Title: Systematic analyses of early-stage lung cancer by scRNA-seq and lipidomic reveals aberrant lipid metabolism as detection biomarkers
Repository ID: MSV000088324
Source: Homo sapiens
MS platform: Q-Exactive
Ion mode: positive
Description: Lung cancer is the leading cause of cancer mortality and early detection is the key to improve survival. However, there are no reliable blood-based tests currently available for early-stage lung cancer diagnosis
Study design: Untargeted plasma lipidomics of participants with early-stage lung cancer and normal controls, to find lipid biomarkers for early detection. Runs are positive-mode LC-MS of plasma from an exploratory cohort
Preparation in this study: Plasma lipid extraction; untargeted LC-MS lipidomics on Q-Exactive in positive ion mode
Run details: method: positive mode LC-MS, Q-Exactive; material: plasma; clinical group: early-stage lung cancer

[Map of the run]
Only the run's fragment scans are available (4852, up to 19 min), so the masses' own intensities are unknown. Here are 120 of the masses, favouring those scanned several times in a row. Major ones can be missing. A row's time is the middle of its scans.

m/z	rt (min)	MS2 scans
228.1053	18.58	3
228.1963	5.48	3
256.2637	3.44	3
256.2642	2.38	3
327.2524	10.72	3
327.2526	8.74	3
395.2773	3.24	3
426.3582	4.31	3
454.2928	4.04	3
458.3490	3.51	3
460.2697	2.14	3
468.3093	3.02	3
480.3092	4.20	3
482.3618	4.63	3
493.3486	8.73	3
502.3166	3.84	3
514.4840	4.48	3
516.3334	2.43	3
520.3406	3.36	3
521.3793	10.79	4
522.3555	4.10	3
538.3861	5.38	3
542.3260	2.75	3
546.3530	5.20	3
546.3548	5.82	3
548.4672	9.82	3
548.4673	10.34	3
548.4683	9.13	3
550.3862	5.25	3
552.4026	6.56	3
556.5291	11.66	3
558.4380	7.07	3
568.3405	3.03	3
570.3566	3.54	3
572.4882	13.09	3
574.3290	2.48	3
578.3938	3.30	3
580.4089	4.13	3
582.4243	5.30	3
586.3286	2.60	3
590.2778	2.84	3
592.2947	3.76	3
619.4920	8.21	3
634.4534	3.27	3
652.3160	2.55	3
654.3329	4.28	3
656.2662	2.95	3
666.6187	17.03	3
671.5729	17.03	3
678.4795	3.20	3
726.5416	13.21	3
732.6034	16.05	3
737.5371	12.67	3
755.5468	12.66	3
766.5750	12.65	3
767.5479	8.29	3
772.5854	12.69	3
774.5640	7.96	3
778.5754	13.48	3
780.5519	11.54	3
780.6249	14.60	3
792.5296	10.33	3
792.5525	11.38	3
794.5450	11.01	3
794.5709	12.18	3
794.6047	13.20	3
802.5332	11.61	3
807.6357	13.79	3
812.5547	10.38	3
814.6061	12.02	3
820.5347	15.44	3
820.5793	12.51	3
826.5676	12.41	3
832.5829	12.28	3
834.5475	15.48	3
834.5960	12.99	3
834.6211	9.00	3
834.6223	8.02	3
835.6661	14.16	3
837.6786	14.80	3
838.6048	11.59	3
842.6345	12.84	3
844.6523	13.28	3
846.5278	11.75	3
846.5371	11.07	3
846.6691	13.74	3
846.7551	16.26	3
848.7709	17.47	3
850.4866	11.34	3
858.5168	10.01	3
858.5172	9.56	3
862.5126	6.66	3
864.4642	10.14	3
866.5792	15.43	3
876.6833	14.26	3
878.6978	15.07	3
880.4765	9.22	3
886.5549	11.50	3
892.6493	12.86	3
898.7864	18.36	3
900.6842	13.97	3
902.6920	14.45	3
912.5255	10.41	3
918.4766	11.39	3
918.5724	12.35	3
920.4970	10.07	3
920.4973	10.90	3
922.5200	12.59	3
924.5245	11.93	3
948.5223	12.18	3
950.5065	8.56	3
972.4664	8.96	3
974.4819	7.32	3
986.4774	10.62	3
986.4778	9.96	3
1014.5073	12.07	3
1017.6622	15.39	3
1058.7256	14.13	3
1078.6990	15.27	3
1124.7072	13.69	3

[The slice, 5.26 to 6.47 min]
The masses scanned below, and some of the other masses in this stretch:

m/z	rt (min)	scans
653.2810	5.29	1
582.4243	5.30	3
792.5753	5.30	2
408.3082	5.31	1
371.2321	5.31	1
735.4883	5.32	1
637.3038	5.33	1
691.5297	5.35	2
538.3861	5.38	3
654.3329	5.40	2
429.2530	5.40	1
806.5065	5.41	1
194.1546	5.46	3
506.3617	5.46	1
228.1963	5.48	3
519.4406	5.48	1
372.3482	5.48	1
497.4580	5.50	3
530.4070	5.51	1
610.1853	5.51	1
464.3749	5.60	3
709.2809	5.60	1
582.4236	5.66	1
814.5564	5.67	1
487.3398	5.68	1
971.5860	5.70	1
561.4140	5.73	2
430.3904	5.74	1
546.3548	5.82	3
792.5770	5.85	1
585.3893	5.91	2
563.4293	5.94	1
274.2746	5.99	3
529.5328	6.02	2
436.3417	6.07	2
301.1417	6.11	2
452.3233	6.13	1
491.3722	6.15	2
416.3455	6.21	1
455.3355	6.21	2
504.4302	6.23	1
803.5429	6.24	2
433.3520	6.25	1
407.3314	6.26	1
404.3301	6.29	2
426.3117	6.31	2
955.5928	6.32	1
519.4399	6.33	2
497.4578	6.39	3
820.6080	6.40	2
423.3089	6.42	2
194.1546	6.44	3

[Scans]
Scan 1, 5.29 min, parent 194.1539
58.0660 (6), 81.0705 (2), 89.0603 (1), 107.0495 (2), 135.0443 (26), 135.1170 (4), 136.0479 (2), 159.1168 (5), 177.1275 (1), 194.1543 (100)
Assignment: Ion C12H20NO+, likely [M+H]+ of C12H19NO; structure open.

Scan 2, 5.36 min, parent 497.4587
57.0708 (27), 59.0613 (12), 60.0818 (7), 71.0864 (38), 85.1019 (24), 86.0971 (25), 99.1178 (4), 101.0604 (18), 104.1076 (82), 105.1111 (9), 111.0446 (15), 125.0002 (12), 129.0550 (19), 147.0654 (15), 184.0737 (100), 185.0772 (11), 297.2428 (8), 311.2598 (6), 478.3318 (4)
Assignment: Small ions: 104.1076 C5H14NO+, 86.0971 C5H12N+, 85.1019 C6H13+, 71.0864 C5H11+, 60.0818 C3H10N+, 59.0613 C2H7N2+, 57.0708 C4H9+.

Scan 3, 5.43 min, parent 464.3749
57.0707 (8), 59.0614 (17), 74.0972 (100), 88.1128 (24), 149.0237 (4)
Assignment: Best ion formula, uncertain: C28H50NO4+. A better scan would help confirm this.
Fragment ions:
  m/z 88.1128 C5H14N+
  m/z 74.0972 C4H12N+
  m/z 57.0707 C4H9+

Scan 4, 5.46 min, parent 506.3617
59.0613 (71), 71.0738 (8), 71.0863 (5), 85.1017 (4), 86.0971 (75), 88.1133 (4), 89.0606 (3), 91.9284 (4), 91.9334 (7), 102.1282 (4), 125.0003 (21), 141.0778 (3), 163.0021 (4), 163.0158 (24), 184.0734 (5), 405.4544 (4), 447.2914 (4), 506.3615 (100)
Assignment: Best ion formula, uncertain: C26H53NO6P+. A better scan would help confirm this.
Fragment ions:
  m/z 506.3615 C26H53NO6P+ precursor
  m/z 447.2914 C23H44O6P+ (loss of C3H9N)
  m/z 163.0158 C5H8O4P+
  m/z 125.0003 C2H6O4P+
  m/z 102.1282 C6H16N+
  m/z 88.1133 C5H14N+
  m/z 86.0971 C5H12N+
  m/z 85.1017 C6H13+
  m/z 71.0863 C5H11+

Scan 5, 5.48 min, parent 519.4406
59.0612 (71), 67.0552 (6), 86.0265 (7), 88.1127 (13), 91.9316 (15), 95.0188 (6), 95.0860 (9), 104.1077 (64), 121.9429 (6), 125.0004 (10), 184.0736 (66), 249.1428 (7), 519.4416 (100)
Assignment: Small ions: 104.1077 C5H14NO+, 95.0860 C7H11+, 88.1127 C5H14N+, 67.0552 C5H7+, 59.0612 C2H7N2+.

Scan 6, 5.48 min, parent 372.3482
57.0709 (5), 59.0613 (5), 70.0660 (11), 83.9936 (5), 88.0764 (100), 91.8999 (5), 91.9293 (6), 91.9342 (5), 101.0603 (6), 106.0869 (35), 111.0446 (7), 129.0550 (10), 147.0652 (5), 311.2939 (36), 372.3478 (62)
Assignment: Best ion formula, uncertain: C22H46NO3+.
Fragment ions:
  m/z 372.3478 C22H46NO3+ precursor
  m/z 311.2939 C20H39O2+ (loss of C2H7NO)
  m/z 129.0550 C6H9O3+
  m/z 111.0446 C6H7O2+
  m/z 106.0869 C4H12NO2+
  m/z 101.0603 C5H9O2+
  m/z 88.0764 C4H10NO+
  m/z 70.0660 C4H8N+
  m/z 57.0709 C4H9+
Candidates for C22H45NO3 [M+H]+, with the chance of each:
  N,N-bis(2-hydroxyethyl)octadecanamide, CCCCCCCCCCCCCCCCCC(=O)N(CCO)CCO (14%)
  2-(2-hydroxyethylamino)ethyl octadecanoate, CCCCCCCCCCCCCCCCCC(=O)OCCNCCO (4%)
  something else (82%)

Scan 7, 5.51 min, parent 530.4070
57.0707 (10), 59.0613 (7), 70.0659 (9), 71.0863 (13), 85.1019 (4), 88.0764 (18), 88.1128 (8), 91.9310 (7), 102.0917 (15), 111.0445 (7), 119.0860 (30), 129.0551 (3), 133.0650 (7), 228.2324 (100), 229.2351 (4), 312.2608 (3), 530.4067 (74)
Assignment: Small ions: 119.0860 C9H11+, 88.1128 C5H14N+, 88.0764 C4H10NO+, 71.0863 C5H11+, 70.0659 C4H8N+, 59.0613 C2H7N2+, 57.0707 C4H9+.

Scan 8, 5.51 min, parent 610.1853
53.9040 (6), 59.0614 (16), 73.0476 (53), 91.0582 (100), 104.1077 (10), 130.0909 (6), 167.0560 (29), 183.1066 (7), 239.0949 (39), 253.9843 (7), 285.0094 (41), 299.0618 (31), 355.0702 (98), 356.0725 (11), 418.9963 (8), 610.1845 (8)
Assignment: Reads as siloxane background ion.

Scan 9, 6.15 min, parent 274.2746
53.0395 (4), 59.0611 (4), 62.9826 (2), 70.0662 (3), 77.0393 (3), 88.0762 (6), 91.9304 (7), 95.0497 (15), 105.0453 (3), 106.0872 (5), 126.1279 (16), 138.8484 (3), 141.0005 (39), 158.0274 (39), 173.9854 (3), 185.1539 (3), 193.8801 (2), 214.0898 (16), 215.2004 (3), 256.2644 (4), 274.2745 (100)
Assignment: Composition C16H36NO2+; not identified further.

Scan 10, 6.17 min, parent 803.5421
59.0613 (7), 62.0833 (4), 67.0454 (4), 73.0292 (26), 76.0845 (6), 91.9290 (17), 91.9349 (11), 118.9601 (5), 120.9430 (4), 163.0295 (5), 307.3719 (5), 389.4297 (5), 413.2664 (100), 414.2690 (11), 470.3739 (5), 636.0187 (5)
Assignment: Best ion formula, uncertain: C48H76NaO8+.
Fragment ions:
  m/z 413.2664 C24H38NaO4+
  m/z 73.0292 C3H5O2+

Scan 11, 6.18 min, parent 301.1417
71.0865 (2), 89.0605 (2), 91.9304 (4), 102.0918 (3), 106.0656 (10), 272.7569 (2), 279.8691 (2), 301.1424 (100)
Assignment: Small ions: 106.0656 C7H8N+, 89.0605 C4H9O2+, 71.0865 C5H11+.

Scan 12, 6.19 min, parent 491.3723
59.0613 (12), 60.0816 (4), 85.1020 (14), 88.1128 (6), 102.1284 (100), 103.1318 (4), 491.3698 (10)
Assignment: Small ions: 102.1284 C6H16N+, 88.1128 C5H14N+, 85.1020 C6H13+, 59.0613 C2H7N2+.

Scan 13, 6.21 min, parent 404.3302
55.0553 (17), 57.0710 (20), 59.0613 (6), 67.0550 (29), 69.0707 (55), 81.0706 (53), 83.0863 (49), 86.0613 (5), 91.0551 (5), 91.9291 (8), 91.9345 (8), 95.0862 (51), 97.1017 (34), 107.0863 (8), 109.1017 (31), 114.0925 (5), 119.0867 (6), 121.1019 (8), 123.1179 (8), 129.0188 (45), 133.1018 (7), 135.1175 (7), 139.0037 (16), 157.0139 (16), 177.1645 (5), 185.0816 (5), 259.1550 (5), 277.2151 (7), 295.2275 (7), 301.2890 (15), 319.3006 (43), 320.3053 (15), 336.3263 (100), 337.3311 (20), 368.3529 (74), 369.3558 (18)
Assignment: Best ion formula, uncertain: C23H47ClNO2+.
Fragment ions:
  m/z 368.3529 C23H46NO2+ (loss of HCl)
  m/z 336.3263 C22H42NO+
  m/z 177.1645 C13H21+
  m/z 135.1175 C10H15+
  m/z 133.1018 C10H13+
  m/z 123.1179 C9H15+
  m/z 121.1019 C9H13+
  m/z 119.0867 C9H11+
  m/z 114.0925 C6H12NO+
  m/z 109.1017 C8H13+
  m/z 107.0863 C8H11+
  m/z 97.1017 C7H13+
  m/z 95.0862 C7H11+
  m/z 91.0551 C7H7+
  m/z 86.0613 C4H8NO+
  m/z 83.0863 C6H11+
  m/z 81.0706 C6H9+
  m/z 69.0707 C5H9+
  m/z 67.0550 C5H7+
  m/z 57.0710 C4H9+
  m/z 55.0553 C4H7+

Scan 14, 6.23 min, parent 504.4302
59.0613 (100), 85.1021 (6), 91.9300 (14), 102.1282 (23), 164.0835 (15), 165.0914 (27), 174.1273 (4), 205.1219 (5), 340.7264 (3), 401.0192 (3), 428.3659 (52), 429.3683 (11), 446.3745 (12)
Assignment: Small ions: 102.1282 C6H16N+, 85.1021 C6H13+, 59.0613 C2H7N2+.

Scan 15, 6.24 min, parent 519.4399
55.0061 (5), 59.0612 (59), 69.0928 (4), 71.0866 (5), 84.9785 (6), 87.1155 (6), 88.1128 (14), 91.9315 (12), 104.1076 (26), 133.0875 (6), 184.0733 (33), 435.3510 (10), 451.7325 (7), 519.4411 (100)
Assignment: Small ions: 104.1076 C5H14NO+, 88.1128 C5H14N+, 71.0866 C5H11+, 59.0612 C2H7N2+.

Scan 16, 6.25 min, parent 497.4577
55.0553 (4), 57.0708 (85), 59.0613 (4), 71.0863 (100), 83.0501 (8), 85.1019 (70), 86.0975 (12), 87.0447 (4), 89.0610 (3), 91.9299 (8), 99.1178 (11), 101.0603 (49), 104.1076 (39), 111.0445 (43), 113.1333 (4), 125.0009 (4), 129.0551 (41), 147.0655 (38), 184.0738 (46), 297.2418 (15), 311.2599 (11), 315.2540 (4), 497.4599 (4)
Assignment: Small ions: 104.1076 C5H14NO+, 99.1178 C7H15+, 86.0975 C5H12N+, 85.1019 C6H13+, 83.0501 C5H7O+, 71.0863 C5H11+, 57.0708 C4H9+.

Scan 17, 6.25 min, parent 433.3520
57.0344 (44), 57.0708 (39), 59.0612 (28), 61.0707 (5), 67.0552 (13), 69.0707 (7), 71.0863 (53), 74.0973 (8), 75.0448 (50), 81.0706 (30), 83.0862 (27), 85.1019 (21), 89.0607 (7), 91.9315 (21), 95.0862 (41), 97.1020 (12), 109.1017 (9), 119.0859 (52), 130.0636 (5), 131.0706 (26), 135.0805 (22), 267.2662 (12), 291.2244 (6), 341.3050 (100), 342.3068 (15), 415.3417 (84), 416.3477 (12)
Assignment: Tentatively 3-(2,3-Dihydroxypropoxy)-2-hydroxypropyl stearate, CCCCCCCCCCCCCCCCCC(=O)OCC(O)COCC(O)CO or a related isomer (C24H48O6, [M+H]+). Class: Glycerolipids.
Fragment ions:
  m/z 415.3417 C24H47O5+ (loss of H2O)
  m/z 341.3050 C21H41O3+ (loss of C3H8O3)
  m/z 135.0805 C9H11O+
  m/z 131.0706 C6H11O3+
  m/z 119.0859 C9H11+
  m/z 109.1017 C8H13+
  m/z 97.1020 C7H13+
  m/z 95.0862 C7H11+
  m/z 85.1019 C6H13+
  m/z 83.0862 C6H11+
  m/z 81.0706 C6H9+
  m/z 75.0448 C3H7O2+
  m/z 71.0863 C5H11+
  m/z 69.0707 C5H9+
  m/z 67.0552 C5H7+
  m/z 57.0708 C4H9+
  m/z 57.0344 C3H5O+
Candidates for C24H48O6 [M+H]+, with the chance of each:
  3-(2,3-Dihydroxypropoxy)-2-hydroxypropyl stearate, CCCCCCCCCCCCCCCCCC(=O)OCC(O)COCC(O)CO (40%)
  CCCCCCCCCCCCCCCCCC(=O)OC(CO)COCC(O)CO (4%)
  [2-(2,3-dihydroxypropoxy)-3-hydroxypropyl] octadecanoate, CCCCCCCCCCCCCCCCCC(=O)OCC(CO)OCC(O)CO (3%)
  something else (53%)

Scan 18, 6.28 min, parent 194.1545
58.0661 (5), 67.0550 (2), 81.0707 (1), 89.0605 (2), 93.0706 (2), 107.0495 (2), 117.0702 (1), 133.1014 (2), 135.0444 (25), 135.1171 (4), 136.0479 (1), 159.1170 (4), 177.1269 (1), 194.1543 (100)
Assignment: Ion C12H20NO+, likely [M+H]+ of C12H19NO; structure open.

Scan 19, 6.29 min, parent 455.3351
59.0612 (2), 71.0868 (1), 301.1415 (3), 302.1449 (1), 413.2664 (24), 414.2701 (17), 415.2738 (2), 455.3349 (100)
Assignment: Appears at about the same time as scan 17, and together they fit one molecule, C24H48O6, as [M+H]+ there and [M+Na]+ here. The ion is then C24H48NaO6+.

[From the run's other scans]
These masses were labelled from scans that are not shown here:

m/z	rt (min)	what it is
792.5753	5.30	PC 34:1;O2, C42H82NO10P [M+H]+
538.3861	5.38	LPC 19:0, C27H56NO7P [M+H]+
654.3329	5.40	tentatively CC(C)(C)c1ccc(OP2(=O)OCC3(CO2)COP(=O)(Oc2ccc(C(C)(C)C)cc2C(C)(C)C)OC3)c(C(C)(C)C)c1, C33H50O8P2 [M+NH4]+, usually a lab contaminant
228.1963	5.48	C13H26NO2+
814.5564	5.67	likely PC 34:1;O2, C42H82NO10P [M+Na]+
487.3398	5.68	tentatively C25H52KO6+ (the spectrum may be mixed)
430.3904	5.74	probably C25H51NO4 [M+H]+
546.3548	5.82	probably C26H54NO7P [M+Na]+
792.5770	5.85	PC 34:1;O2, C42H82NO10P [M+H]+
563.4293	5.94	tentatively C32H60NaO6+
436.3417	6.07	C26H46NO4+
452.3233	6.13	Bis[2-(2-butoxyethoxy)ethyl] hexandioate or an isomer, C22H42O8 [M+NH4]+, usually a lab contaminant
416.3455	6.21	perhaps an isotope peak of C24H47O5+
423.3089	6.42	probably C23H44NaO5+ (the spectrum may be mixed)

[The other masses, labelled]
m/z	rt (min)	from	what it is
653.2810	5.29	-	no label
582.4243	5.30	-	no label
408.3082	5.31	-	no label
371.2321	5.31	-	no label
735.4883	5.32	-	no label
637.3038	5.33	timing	probably [M+H]+ of the molecule that gives 654.3329 (C33H50O8P2), usually a lab contaminant
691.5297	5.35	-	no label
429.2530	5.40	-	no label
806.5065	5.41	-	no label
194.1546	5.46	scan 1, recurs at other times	probably C12H19NO [M+H]+ (perhaps background, or a peak's tail)
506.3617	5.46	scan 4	tentatively C26H53NO6P+
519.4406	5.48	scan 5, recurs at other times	no label (perhaps background, or a peak's tail)
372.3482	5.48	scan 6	tentatively C22H46NO3+
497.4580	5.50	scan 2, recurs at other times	no label (perhaps background, or a peak's tail)
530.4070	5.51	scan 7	no label
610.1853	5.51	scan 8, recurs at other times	probably a siloxane background ion (perhaps background, or a peak's tail)
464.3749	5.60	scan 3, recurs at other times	tentatively C28H50NO4+ (perhaps background, or a peak's tail)
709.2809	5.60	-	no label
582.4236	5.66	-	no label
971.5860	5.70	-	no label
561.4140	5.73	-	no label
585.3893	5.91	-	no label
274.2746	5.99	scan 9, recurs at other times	probably C16H36NO2+ (perhaps background, or a peak's tail)
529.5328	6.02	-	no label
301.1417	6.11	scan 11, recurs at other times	no label (perhaps background, or a peak's tail)
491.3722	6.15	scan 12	no label
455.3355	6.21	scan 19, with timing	probably [M+Na]+ of the molecule that gives 433.3520 (C24H48O6), usually a lab contaminant
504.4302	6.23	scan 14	no label
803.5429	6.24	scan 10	tentatively C48H76NaO8+
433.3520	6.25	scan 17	tentatively 3-(2,3-Dihydroxypropoxy)-2-hydroxypropyl stearate or an isomer, C24H48O6 [M+H]+, usually a lab contaminant
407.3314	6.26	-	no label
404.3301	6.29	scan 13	tentatively C23H47ClNO2+
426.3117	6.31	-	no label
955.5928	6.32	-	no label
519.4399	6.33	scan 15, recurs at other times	no label (perhaps background, or a peak's tail)
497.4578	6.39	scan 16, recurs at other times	no label (perhaps background, or a peak's tail)
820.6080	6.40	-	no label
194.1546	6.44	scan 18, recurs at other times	probably C12H19NO [M+H]+ (perhaps background, or a peak's tail)

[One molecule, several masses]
- At 5.40 min, 2 masses probably come from one molecule, tentatively CC(C)(C)c1ccc(OP2(=O)OCC3(CO2)COP(=O)(Oc2ccc(C(C)(C)C)cc2C(C)(C)C)OC3)c(C(C)(C)C)c1 (C33H50O8P2), usually a lab contaminant: 654.3329 [M+NH4]+ and 637.3038 [M+H]+.
- At 6.25 min, 2 masses probably come from one molecule, tentatively 3-(2,3-Dihydroxypropoxy)-2-hydroxypropyl stearate or an isomer (C24H48O6), usually a lab contaminant: 433.3520 [M+H]+ and 455.3355 [M+Na]+.